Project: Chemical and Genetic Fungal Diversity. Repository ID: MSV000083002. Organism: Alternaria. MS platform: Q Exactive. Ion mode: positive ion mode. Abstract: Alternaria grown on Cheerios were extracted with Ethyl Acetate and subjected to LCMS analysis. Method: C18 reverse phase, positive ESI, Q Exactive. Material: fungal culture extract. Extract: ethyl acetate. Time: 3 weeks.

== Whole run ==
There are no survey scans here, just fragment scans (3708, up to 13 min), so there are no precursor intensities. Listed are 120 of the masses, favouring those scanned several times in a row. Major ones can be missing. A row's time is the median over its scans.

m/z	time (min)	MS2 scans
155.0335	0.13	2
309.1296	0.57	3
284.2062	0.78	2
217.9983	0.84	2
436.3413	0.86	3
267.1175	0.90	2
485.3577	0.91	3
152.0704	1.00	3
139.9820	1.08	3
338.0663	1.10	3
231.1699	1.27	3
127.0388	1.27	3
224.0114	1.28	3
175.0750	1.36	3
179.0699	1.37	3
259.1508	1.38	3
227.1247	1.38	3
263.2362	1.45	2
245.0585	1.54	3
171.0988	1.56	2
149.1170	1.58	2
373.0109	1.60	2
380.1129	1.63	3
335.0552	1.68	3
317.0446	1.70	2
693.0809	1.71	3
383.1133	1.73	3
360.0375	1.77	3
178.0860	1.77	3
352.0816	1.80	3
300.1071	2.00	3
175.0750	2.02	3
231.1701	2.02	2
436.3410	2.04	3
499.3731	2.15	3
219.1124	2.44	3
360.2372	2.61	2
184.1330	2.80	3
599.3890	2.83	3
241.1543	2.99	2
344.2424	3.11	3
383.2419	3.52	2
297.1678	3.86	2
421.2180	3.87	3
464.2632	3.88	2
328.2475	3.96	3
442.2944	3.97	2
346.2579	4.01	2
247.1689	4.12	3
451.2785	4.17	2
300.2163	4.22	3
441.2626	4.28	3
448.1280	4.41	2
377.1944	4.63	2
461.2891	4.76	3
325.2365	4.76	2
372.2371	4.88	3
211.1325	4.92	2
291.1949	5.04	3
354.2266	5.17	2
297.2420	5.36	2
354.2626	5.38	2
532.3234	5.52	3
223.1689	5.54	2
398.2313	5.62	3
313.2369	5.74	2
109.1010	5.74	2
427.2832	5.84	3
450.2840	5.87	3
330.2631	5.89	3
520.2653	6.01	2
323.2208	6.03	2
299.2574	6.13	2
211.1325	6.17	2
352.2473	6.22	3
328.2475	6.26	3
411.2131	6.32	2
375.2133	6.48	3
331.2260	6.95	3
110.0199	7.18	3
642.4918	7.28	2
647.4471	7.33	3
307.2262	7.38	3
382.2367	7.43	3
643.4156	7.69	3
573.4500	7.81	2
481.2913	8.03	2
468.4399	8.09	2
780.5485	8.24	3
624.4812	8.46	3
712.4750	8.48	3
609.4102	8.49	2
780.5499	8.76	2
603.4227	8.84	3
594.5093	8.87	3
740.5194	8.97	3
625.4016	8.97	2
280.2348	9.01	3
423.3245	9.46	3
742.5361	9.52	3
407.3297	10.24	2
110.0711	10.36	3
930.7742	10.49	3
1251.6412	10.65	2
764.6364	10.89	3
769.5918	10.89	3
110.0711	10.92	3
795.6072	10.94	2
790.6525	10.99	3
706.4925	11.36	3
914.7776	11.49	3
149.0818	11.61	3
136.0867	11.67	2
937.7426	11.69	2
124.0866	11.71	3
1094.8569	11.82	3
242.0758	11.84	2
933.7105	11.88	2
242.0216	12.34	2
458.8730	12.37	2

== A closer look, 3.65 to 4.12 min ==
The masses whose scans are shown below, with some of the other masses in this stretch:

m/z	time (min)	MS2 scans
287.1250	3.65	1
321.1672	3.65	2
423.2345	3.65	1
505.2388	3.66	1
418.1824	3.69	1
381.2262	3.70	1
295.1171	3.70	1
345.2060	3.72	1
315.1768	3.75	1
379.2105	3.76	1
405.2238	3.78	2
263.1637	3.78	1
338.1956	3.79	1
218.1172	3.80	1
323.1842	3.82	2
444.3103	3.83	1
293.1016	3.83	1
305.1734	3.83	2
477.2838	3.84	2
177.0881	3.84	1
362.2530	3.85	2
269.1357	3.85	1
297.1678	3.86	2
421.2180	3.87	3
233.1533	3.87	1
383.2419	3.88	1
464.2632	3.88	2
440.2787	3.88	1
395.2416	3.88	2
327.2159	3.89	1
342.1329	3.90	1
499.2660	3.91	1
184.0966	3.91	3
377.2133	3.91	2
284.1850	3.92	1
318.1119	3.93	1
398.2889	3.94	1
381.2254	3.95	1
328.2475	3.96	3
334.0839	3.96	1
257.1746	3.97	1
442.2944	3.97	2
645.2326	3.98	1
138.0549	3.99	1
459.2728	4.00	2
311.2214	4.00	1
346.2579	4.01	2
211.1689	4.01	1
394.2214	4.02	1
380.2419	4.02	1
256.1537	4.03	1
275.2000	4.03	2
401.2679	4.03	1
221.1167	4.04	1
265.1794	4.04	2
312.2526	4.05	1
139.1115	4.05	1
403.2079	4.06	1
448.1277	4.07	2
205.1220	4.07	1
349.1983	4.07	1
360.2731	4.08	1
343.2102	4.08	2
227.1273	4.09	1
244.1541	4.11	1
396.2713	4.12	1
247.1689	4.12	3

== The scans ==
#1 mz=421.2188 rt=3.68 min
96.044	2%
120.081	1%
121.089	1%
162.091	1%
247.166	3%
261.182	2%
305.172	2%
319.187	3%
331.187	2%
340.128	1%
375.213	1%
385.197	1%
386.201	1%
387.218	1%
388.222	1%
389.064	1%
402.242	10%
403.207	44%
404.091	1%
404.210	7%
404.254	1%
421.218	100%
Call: Likely formula C21H34O7 ([M+Na]+, ion C21H34NaO7+). Estimated probability 0.92.
Annotated peaks: 247.166 = C14H24NaO2+ | 261.182 = C15H26NaO2+ | 319.187 = C17H28NaO4+ | 331.187 = C18H28NaO4+ | 403.207 = C21H32NaO6+ | 421.218 = C21H34NaO7+ (precursor)

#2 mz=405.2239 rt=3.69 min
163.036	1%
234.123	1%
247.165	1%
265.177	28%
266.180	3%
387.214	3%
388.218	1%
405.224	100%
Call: Likely formula C21H34O6 ([M+Na]+, ion C21H34NaO6+). Estimated probability 0.97.
Chance of each structure for C21H34O6 [M+Na]+: BCA 6, CC(CCC(O)C(C)(C)O)C1=CCC(C)(O)C1CC1=C(O)C(O)CCC1=O: 0.07 | Bicycloalternarene B, CC(=CCCC(C)(O)C1CC2=C(CCC(O)C2=O)O1)CCC(O)C(C)(C)O: 0.04 | Bicycloalternarene A, CC(C)=CCCC(C)(O)C(O)CCC(C)(O)C1CC2=C(CCC(O)C2=O)O1: 0.04 | not listed: 0.85
Annotated peaks: 163.036 = C7H8NaO3+ | 265.177 = C14H26NaO3+ | 387.214 = C21H32NaO5+ | 405.224 = C21H34NaO6+ (precursor)

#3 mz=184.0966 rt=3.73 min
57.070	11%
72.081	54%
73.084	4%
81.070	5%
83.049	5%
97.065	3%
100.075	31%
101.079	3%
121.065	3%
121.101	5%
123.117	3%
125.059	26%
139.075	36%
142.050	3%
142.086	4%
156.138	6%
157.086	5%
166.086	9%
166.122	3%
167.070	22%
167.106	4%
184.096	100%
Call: Likely formula C9H13NO3 ([M+H]+, ion C9H14NO3+). Estimated probability 0.86.
Chance of each structure for C9H13NO3 [M+H]+: 3-Aipta, CC(=O)C1=C(O)C(C(C)C)NC1=O: 0.25 | 5-ethyl-3-(1-hydroxyethylidene)piperidine-2,4-dione, CCC1CNC(=O)C(=C(C)O)C1=O: 0.09 | not listed: 0.66
Annotated peaks: 57.070 = C4H9+ | 72.081 = C4H10N+ | 81.070 = C6H9+ | 83.049 = C5H7O+ | 97.065 = C6H9O+ | 100.075 = C5H10NO+ | 121.065 = C8H9O+ | 125.059 = C7H9O2+ | 139.075 = C8H11O2+ | 142.050 = C6H8NO3+ | 142.086 = C7H12NO2+ | 157.086 = C8H13O3+ | 166.086 = C9H12NO2+ | 167.070 = C9H11O3+ | 184.096 = C9H14NO3+ (precursor)

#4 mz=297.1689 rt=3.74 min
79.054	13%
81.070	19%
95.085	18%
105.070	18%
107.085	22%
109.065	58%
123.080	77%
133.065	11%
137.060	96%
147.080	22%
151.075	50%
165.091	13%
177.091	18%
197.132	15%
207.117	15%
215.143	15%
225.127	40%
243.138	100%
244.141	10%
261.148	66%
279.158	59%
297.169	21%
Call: Composition C16H25O5+; not identified further. Estimated probability 1.00.
Annotated peaks: 79.054 = C6H7+ | 81.070 = C6H9+ | 95.085 = C7H11+ | 105.070 = C8H9+ | 107.085 = C8H11+ | 109.065 = C7H9O+ | 123.080 = C8H11O+ | 133.065 = C9H9O+ | 137.060 = C8H9O2+ | 147.080 = C10H11O+ | 151.075 = C9H11O2+ | 165.091 = C10H13O2+ | 177.091 = C11H13O2+ | 197.132 = C15H17+ | 207.117 = C16H15+ | 215.143 = C15H19O+ | 225.127 = C16H17O+ | 243.138 = C16H19O2+ | 261.148 = C16H21O3+ | 279.158 = C16H23O4+ | 297.169 = C16H25O5+ (precursor)

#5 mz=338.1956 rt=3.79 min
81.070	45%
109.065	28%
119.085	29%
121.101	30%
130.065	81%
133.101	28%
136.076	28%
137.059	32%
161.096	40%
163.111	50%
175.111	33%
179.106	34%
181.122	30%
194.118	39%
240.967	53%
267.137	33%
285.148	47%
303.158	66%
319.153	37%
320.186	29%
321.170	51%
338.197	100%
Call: Composition C18H28NO5+; not identified further. Estimated probability 1.00.
Annotated peaks: 81.070 = C6H9+ | 109.065 = C7H9O+ | 119.085 = C9H11+ | 137.059 = C8H9O2+ | 161.096 = C11H13O+ | 163.111 = C11H15O+ | 175.111 = C12H15O+ | 179.106 = C11H15O2+ | 181.122 = C11H17O2+ | 194.118 = C11H16NO2+ | 267.137 = C18H19O2+ | 285.148 = C18H21O3+ | 303.158 = C18H23O4+ | 320.186 = C18H26NO4+ | 321.170 = C18H25O5+ | 338.197 = C18H28NO5+ (precursor)

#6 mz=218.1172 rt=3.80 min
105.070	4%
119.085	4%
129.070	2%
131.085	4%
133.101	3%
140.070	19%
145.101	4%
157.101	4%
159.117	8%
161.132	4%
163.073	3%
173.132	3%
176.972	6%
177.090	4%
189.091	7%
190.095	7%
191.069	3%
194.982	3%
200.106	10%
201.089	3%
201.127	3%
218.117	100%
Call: Composition C13H16NO2+; not identified further. Estimated probability 0.99.
Chance of each structure for C13H15NO2 [M+H]+: Glutethimide, CCC1(c2ccccc2)CCC(=O)NC1=O: 0.10 | CC12CC(CO)=CCC(C#N)C1C=CC2=O: 0.05 | not listed: 0.85
Annotated peaks: 105.070 = C8H9+ | 119.085 = C9H11+ | 129.070 = C10H9+ | 131.085 = C10H11+ | 140.070 = C7H10NO2+ | 145.101 = C11H13+ | 157.101 = C12H13+ | 159.117 = C12H15+ | 189.091 = C12H13O2+ | 200.106 = C13H14NO+ | 218.117 = C13H16NO2+ (precursor)

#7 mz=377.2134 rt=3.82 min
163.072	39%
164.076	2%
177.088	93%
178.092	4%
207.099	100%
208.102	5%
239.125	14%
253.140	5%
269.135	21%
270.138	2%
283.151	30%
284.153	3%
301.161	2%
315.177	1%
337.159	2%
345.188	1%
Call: [M+H]+ of C14H28N6O6; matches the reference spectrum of COCN(CO)c1nc(N(COC)COC)nc(N(COC)COC)n1.
Annotated peaks: 163.072 = C6H7N6+ | 177.088 = C7H9N6+ | 207.099 = C8H11N6O+ | 283.151 = C11H19N6O3+ | 301.161 = C11H21N6O4+

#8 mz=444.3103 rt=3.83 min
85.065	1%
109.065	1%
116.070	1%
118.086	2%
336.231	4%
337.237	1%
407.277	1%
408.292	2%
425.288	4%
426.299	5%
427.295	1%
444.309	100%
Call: Ion formula probably C27H42NO4+.

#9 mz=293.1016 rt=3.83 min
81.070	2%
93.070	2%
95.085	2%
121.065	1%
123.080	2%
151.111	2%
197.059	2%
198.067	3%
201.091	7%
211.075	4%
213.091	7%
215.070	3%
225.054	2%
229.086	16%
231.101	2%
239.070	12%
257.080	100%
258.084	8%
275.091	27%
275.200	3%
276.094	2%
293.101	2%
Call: Level 2: Altenuene | C15H16O6 | [M+H]+ | COc1cc(O)c2c(c1)C1=CC(O)C(O)CC1(C)OC2=O.
Annotated peaks: 197.059 = C13H9O2+ | 201.091 = C13H13O2+ | 211.075 = C14H11O2+ | 213.091 = C14H13O2+ | 215.070 = C13H11O3+ | 225.054 = C14H9O3+ | 229.086 = C14H13O3+ | 231.101 = C14H15O3+ | 239.070 = C15H11O3+ | 257.080 = C15H13O4+ | 275.091 = C15H15O5+ | 293.101 = C15H17O6+ (precursor)

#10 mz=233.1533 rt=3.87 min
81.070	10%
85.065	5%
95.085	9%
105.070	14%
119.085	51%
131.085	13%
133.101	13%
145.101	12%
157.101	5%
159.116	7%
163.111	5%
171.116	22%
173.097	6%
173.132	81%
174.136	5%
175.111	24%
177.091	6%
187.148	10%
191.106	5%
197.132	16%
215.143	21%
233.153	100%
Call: Composition C15H21O2+; not identified further. Estimated probability 1.00.
Annotated peaks: 81.070 = C6H9+ | 85.065 = C5H9O+ | 95.085 = C7H11+ | 105.070 = C8H9+ | 119.085 = C9H11+ | 131.085 = C10H11+ | 145.101 = C11H13+ | 157.101 = C12H13+ | 159.116 = C12H15+ | 163.111 = C11H15O+ | 171.116 = C13H15+ | 173.132 = C13H17+ | 175.111 = C12H15O+ | 177.091 = C11H13O2+ | 187.148 = C14H19+ | 191.106 = C12H15O2+ | 197.132 = C15H17+ | 215.143 = C15H19O+ | 233.153 = C15H21O2+ (precursor)

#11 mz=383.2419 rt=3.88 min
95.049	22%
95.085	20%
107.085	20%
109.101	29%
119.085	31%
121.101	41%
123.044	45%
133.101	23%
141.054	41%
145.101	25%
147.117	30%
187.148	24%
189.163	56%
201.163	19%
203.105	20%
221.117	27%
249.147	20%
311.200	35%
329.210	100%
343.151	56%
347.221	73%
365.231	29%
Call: Composition C21H35O6+; not identified further. Estimated probability 1.00.
Annotated peaks: 95.049 = C6H7O+ | 95.085 = C7H11+ | 107.085 = C8H11+ | 109.101 = C8H13+ | 119.085 = C9H11+ | 123.044 = C7H7O2+ | 141.054 = C7H9O3+ | 145.101 = C11H13+ | 147.117 = C11H15+ | 187.148 = C14H19+ | 189.163 = C14H21+ | 201.163 = C15H21+ | 221.117 = C13H17O3+ | 249.147 = C15H21O3+ | 311.200 = C21H27O2+ | 329.210 = C21H29O3+ | 347.221 = C21H31O4+ | 365.231 = C21H33O5+

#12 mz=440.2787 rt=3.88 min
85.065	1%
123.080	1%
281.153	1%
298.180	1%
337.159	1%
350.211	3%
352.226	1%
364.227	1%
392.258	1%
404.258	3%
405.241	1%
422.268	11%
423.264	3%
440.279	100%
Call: Ion formula probably C27H38NO4+. Estimated probability 0.78.
Annotated peaks: 85.065 = C5H9O+ | 123.080 = C8H11O+ | 281.153 = C19H21O2+ | 298.180 = C19H24NO2+ | 350.211 = C23H28NO2+ | 352.226 = C23H30NO2+ | 364.227 = C24H30NO2+ | 392.258 = C26H34NO2+ | 404.258 = C27H34NO2+ | 405.241 = C27H33O3+ | 422.268 = C27H36NO3+ | 440.279 = C27H38NO4+ (precursor)

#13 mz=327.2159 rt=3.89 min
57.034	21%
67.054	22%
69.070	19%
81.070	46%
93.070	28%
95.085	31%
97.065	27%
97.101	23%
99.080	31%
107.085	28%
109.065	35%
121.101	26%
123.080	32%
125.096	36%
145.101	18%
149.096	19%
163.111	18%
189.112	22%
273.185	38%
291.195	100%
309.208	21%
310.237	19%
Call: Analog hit: FA 18:2;O3 | [M+H-2H2O]+ | delta +34.0055 | +H2O2. Ion formula C18H31O5+. Treat the relationship as a lead only.
Annotated peaks: 67.054 = C5H7+ | 69.070 = C5H9+ | 81.070 = C6H9+ | 93.070 = C7H9+ | 95.085 = C7H11+ | 97.065 = C6H9O+ | 97.101 = C7H13+ | 107.085 = C8H11+ | 109.065 = C7H9O+ | 123.080 = C8H11O+ | 125.096 = C8H13O+ | 145.101 = C11H13+ | 149.096 = C10H13O+ | 163.111 = C11H15O+ | 189.112 = C9H17O4+ | 273.185 = C18H25O2+ | 291.195 = C18H27O3+

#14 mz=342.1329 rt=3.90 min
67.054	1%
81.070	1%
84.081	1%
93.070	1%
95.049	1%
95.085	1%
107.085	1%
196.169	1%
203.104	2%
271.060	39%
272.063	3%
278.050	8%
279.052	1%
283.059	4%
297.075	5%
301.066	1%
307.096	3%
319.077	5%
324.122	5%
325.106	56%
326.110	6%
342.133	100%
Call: Composition C19H20NO5+; not identified further. Estimated probability 1.00.
Annotated peaks: 271.060 = C15H11O5+ | 283.059 = C16H11O5+ | 297.075 = C17H13O5+ | 307.096 = C19H15O4+ | 324.122 = C19H18NO4+ | 325.106 = C19H17O5+ | 342.133 = C19H20NO5+ (precursor)

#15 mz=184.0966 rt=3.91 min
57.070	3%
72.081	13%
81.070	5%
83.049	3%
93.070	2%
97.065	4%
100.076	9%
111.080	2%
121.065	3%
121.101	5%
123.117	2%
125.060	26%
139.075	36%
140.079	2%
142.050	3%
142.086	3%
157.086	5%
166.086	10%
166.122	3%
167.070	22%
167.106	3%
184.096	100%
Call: Likely formula C9H13NO3 ([M+H]+, ion C9H14NO3+). Estimated probability 0.86.
Chance of each structure for C9H13NO3 [M+H]+: 3-Aipta, CC(=O)C1=C(O)C(C(C)C)NC1=O: 0.25 | 5-ethyl-3-(1-hydroxyethylidene)piperidine-2,4-dione, CCC1CNC(=O)C(=C(C)O)C1=O: 0.09 | not listed: 0.66
Annotated peaks: 57.070 = C4H9+ | 72.081 = C4H10N+ | 81.070 = C6H9+ | 83.049 = C5H7O+ | 93.070 = C7H9+ | 97.065 = C6H9O+ | 100.076 = C5H10NO+ | 111.080 = C7H11O+ | 121.065 = C8H9O+ | 125.060 = C7H9O2+ | 139.075 = C8H11O2+ | 142.050 = C6H8NO3+ | 142.086 = C7H12NO2+ | 157.086 = C8H13O3+ | 166.086 = C9H12NO2+ | 167.070 = C9H11O3+ | 184.096 = C9H14NO3+ (precursor)

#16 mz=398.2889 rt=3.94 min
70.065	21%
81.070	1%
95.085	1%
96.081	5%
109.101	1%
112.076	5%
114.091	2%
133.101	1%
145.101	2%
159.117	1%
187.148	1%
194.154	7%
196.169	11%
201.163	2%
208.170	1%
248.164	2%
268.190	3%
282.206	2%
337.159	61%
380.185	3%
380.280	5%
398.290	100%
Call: Ion formula probably C22H40NO5+.

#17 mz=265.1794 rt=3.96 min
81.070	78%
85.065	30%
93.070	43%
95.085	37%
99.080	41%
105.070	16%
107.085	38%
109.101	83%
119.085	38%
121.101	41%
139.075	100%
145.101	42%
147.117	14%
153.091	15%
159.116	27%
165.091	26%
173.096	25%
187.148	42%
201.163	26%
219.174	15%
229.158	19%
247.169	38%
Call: Level 3: related to the [M+H]+ ion of 7-methylidene-10-oxo-4-propan-2-ylundec-5-enoic acid, C=C(C=CC(CCC(=O)O)C(C)C)CCC(C)=O, with +C (+12.0000 Da). That gives C16H24O3 ([M+H]+). The link is tentative.
Annotated peaks: 81.070 = C6H9+ | 85.065 = C5H9O+ | 93.070 = C7H9+ | 95.085 = C7H11+ | 105.070 = C8H9+ | 107.085 = C8H11+ | 109.101 = C8H13+ | 119.085 = C9H11+ | 139.075 = C8H11O2+ | 145.101 = C11H13+ | 147.117 = C11H15+ | 153.091 = C9H13O2+ | 159.116 = C12H15+ | 165.091 = C10H13O2+ | 187.148 = C14H19+ | 201.163 = C15H21+ | 229.158 = C16H21O+ | 247.169 = C16H23O2+

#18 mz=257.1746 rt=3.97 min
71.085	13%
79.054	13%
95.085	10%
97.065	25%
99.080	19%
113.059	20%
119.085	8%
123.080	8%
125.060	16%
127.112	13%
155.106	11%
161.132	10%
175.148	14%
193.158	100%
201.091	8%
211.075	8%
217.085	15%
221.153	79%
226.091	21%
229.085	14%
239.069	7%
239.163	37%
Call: Composition C14H25O4+; not identified further. Estimated probability 1.00.
Annotated peaks: 71.085 = C5H11+ | 79.054 = C6H7+ | 95.085 = C7H11+ | 97.065 = C6H9O+ | 99.080 = C6H11O+ | 113.059 = C6H9O2+ | 119.085 = C9H11+ | 123.080 = C8H11O+ | 125.060 = C7H9O2+ | 127.112 = C8H15O+ | 155.106 = C9H15O2+ | 161.132 = C12H17+ | 175.148 = C13H19+ | 193.158 = C13H21O+ | 221.153 = C14H21O2+ | 239.163 = C14H23O3+

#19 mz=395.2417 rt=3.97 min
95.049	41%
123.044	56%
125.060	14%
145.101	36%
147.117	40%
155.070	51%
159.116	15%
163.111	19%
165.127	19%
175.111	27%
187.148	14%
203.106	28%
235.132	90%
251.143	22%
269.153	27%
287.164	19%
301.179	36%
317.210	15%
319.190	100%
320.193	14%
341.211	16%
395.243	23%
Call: Composition C22H35O6+; not identified further. Estimated probability 0.96.
Annotated peaks: 95.049 = C6H7O+ | 123.044 = C7H7O2+ | 125.060 = C7H9O2+ | 145.101 = C11H13+ | 147.117 = C11H15+ | 155.070 = C8H11O3+ | 159.116 = C12H15+ | 163.111 = C11H15O+ | 165.127 = C11H17O+ | 175.111 = C12H15O+ | 187.148 = C14H19+ | 203.106 = C13H15O2+ | 235.132 = C14H19O3+ | 301.179 = C19H25O3+ | 317.210 = C20H29O3+ | 319.190 = C19H27O4+ | 341.211 = C22H29O3+ | 395.243 = C22H35O6+ (precursor)

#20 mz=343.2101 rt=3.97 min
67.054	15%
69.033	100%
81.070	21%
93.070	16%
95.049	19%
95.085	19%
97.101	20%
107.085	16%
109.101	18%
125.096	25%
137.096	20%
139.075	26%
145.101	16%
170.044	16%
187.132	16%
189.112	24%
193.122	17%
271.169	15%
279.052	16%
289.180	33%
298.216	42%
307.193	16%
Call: Ion formula probably C18H31O6+. A better scan would help confirm this. Estimated probability 0.77.
Annotated peaks: 67.054 = C5H7+ | 69.033 = C4H5O+ | 81.070 = C6H9+ | 93.070 = C7H9+ | 95.049 = C6H7O+ | 95.085 = C7H11+ | 97.101 = C7H13+ | 107.085 = C8H11+ | 109.101 = C8H13+ | 125.096 = C8H13O+ | 137.096 = C9H13O+ | 139.075 = C8H11O2+ | 145.101 = C11H13+ | 187.132 = C10H19O3+ | 189.112 = C9H17O4+ | 193.122 = C12H17O2+ | 271.169 = C18H23O2+ | 289.180 = C18H25O3+

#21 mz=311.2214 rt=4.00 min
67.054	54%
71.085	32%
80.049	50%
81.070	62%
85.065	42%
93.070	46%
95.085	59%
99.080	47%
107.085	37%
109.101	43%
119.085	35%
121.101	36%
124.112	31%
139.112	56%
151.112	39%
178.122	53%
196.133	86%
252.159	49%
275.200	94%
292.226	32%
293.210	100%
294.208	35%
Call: Composition C18H31O4+; not identified further. Estimated probability 1.00.
Annotated peaks: 67.054 = C5H7+ | 71.085 = C5H11+ | 81.070 = C6H9+ | 85.065 = C5H9O+ | 93.070 = C7H9+ | 95.085 = C7H11+ | 99.080 = C6H11O+ | 107.085 = C8H11+ | 109.101 = C8H13+ | 119.085 = C9H11+ | 139.112 = C9H15O+ | 151.112 = C10H15O+ | 275.200 = C18H27O2+ | 293.210 = C18H29O3+

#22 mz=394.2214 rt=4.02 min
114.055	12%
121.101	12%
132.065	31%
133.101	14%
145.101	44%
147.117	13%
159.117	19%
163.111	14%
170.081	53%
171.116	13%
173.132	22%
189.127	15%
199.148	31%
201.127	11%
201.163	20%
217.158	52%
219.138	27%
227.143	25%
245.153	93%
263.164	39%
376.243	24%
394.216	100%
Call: Ranked ion formulas (unconfirmed): C21H32NO6+ 0.81. Under C21H32NO6+: fragments: 263.164 C16H23O3+, 245.153 C16H21O2+, 227.143 C16H19O+, 219.138 C14H19O2+, 217.158 C15H21O+, 201.163 C15H21+, 201.127 C14H17O+, 199.148 C15H19+, 189.127 C13H17O+, 173.132 C13H17+, 171.116 C13H15+, 170.081 C8H12NO3+, 163.111 C11H15O+, 159.117 C12H15+, 147.117 C11H15+, 145.101 C11H13+.

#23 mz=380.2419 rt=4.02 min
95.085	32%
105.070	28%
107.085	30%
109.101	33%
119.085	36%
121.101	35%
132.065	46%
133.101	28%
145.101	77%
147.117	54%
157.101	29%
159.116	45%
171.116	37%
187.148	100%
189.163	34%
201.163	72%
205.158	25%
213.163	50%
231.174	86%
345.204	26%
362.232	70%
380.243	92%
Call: Composition C21H34NO5+; not identified further. Estimated probability 0.97.
Annotated peaks: 95.085 = C7H11+ | 105.070 = C8H9+ | 107.085 = C8H11+ | 109.101 = C8H13+ | 119.085 = C9H11+ | 132.065 = C5H10NO3+ | 145.101 = C11H13+ | 147.117 = C11H15+ | 157.101 = C12H13+ | 159.116 = C12H15+ | 171.116 = C13H15+ | 187.148 = C14H19+ | 189.163 = C14H21+ | 201.163 = C15H21+ | 205.158 = C14H21O+ | 213.163 = C16H21+ | 231.174 = C16H23O+ | 345.204 = C21H29O4+ | 362.232 = C21H32NO4+ | 380.243 = C21H34NO5+ (precursor)

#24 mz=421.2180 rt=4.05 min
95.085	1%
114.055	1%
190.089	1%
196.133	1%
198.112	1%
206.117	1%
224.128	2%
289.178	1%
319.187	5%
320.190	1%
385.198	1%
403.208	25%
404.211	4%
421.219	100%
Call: Likely formula C21H34O7 ([M+Na]+, ion C21H34NaO7+). Estimated probability 0.97.
Annotated peaks: 319.187 = C17H28NaO4+ | 403.208 = C21H32NaO6+ | 421.219 = C21H34NaO7+ (precursor)

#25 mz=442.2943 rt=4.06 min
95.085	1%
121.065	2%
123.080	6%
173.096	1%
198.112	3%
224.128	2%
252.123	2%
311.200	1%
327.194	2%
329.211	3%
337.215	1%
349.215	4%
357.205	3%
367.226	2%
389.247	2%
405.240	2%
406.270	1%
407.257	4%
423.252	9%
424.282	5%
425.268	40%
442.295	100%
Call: Composition C27H40NO4+; not identified further. Estimated probability 0.98.
Annotated peaks: 123.080 = C8H11O+ | 198.112 = C10H16NO3+ | 224.128 = C12H18NO3+ | 252.123 = C13H18NO4+ | 327.194 = C21H27O3+ | 329.211 = C21H29O3+ | 349.215 = C24H29O2+ | 357.205 = C22H29O4+ | 367.226 = C24H31O3+ | 389.247 = C27H33O2+ | 407.257 = C27H35O3+ | 425.268 = C27H37O4+ | 442.295 = C27H40NO4+ (precursor)

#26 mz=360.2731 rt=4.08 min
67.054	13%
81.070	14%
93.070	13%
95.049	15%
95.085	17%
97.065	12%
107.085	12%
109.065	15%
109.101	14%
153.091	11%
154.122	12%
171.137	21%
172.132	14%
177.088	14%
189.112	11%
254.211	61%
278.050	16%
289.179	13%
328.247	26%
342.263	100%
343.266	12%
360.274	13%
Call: Likely formula C19H37NO5 ([M+H]+, ion C19H38NO5+). Estimated probability 0.90.
Annotated peaks: 67.054 = C5H7+ | 81.070 = C6H9+ | 93.070 = C7H9+ | 95.049 = C6H7O+ | 95.085 = C7H11+ | 97.065 = C6H9O+ | 107.085 = C8H11+ | 109.065 = C7H9O+ | 109.101 = C8H13+ | 153.091 = C9H13O2+ | 154.122 = C9H16NO+ | 171.137 = C10H19O2+ | 172.132 = C9H18NO2+ | 189.112 = C9H17O4+ | 254.211 = C15H28NO2+ | 328.247 = C18H34NO4+ | 342.263 = C19H36NO4+ | 360.274 = C19H38NO5+ (precursor)

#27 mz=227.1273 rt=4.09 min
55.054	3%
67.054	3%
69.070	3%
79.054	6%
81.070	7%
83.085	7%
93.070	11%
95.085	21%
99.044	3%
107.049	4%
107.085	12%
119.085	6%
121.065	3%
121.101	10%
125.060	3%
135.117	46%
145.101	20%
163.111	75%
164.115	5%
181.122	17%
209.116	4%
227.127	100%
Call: Level 3: related to the [M+H]+ ion of Dodecanedioic acid, O=C(O)CCCCCCCCCCC(=O)O, with -H4 (-4.0313 Da). That gives C12H18O4 ([M+H]+). The scaffold is a hypothesis.
Annotated peaks: 55.054 = C4H7+ | 67.054 = C5H7+ | 69.070 = C5H9+ | 79.054 = C6H7+ | 81.070 = C6H9+ | 83.085 = C6H11+ | 93.070 = C7H9+ | 95.085 = C7H11+ | 107.049 = C7H7O+ | 107.085 = C8H11+ | 119.085 = C9H11+ | 121.065 = C8H9O+ | 125.060 = C7H9O2+ | 135.117 = C10H15+ | 145.101 = C11H13+ | 163.111 = C11H15O+ | 181.122 = C11H17O2+ | 209.116 = C12H17O3+ | 227.127 = C12H19O4+ (precursor)

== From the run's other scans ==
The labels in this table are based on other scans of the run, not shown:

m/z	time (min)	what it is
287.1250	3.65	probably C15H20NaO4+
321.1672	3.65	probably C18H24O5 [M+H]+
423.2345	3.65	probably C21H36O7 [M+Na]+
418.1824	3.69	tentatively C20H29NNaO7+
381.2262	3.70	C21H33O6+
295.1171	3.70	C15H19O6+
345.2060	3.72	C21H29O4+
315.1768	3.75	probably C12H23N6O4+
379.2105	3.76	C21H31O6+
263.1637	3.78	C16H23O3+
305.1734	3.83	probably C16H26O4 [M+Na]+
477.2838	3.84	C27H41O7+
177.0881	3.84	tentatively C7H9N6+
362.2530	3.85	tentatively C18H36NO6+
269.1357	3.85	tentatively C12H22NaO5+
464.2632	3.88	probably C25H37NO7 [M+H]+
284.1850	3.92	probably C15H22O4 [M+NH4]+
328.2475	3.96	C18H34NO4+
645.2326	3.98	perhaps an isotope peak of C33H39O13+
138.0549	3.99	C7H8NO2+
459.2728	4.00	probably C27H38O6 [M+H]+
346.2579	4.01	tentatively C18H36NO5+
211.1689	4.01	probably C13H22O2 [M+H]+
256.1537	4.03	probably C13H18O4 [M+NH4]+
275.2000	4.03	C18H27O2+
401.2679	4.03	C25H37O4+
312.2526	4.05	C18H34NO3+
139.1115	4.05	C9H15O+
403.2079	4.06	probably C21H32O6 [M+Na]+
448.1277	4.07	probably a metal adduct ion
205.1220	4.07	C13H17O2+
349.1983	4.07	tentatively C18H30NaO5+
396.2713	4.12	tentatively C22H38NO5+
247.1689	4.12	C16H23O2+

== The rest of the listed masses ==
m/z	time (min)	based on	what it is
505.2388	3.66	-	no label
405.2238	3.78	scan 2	probably C21H34O6 [M+Na]+
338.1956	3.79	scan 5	C18H28NO5+
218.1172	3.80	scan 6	C13H16NO2+
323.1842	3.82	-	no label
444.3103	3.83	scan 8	tentatively C27H42NO4+
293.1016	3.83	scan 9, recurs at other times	putatively Altenuene, C15H16O6 [M+H]+ (perhaps background, or a peak's tail)
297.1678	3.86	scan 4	C16H25O5+
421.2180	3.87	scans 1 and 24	probably C21H34O7 [M+Na]+
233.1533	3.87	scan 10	C15H21O2+
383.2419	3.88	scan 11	C21H35O6+
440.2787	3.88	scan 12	tentatively C27H38NO4+
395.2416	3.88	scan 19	C22H35O6+
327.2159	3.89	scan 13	C18H31O5+
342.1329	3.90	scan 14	C19H20NO5+
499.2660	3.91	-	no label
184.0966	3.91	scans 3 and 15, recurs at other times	probably C9H13NO3 [M+H]+ (perhaps background, or a peak's tail)
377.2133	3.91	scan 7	putatively COCN(CO)c1nc(N(COC)COC)nc(N(COC)COC)n1, C14H28N6O6 [M+H]+, usually a lab contaminant
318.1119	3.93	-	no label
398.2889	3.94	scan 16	tentatively C22H40NO5+
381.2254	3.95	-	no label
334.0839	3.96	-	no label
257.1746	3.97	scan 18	C14H25O4+
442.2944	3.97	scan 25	C27H40NO4+
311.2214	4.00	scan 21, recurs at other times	C18H31O4+ (perhaps background, or a peak's tail)
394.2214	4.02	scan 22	no label
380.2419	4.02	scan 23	C21H34NO5+
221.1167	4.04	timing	probably [M+H-H2O]+ of the molecule that gives 256.1537 (C13H18O4)
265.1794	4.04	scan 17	probably C16H24O3 [M+H]+
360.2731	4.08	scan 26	probably C19H37NO5 [M+H]+
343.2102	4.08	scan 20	tentatively C18H31O6+
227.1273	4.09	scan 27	probably C12H18O4 [M+H]+
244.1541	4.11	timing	probably [M+NH4]+ of the molecule that gives 227.1273 (C12H18O4)

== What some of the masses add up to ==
- At 4.03 min, 2 masses probably come from one molecule, C13H18O4: 256.1537 [M+NH4]+ and 221.1167 [M+H-H2O]+.
- At 4.09 min, 2 masses probably come from one molecule, C12H18O4: 227.1273 [M+H]+ and 244.1541 [M+NH4]+.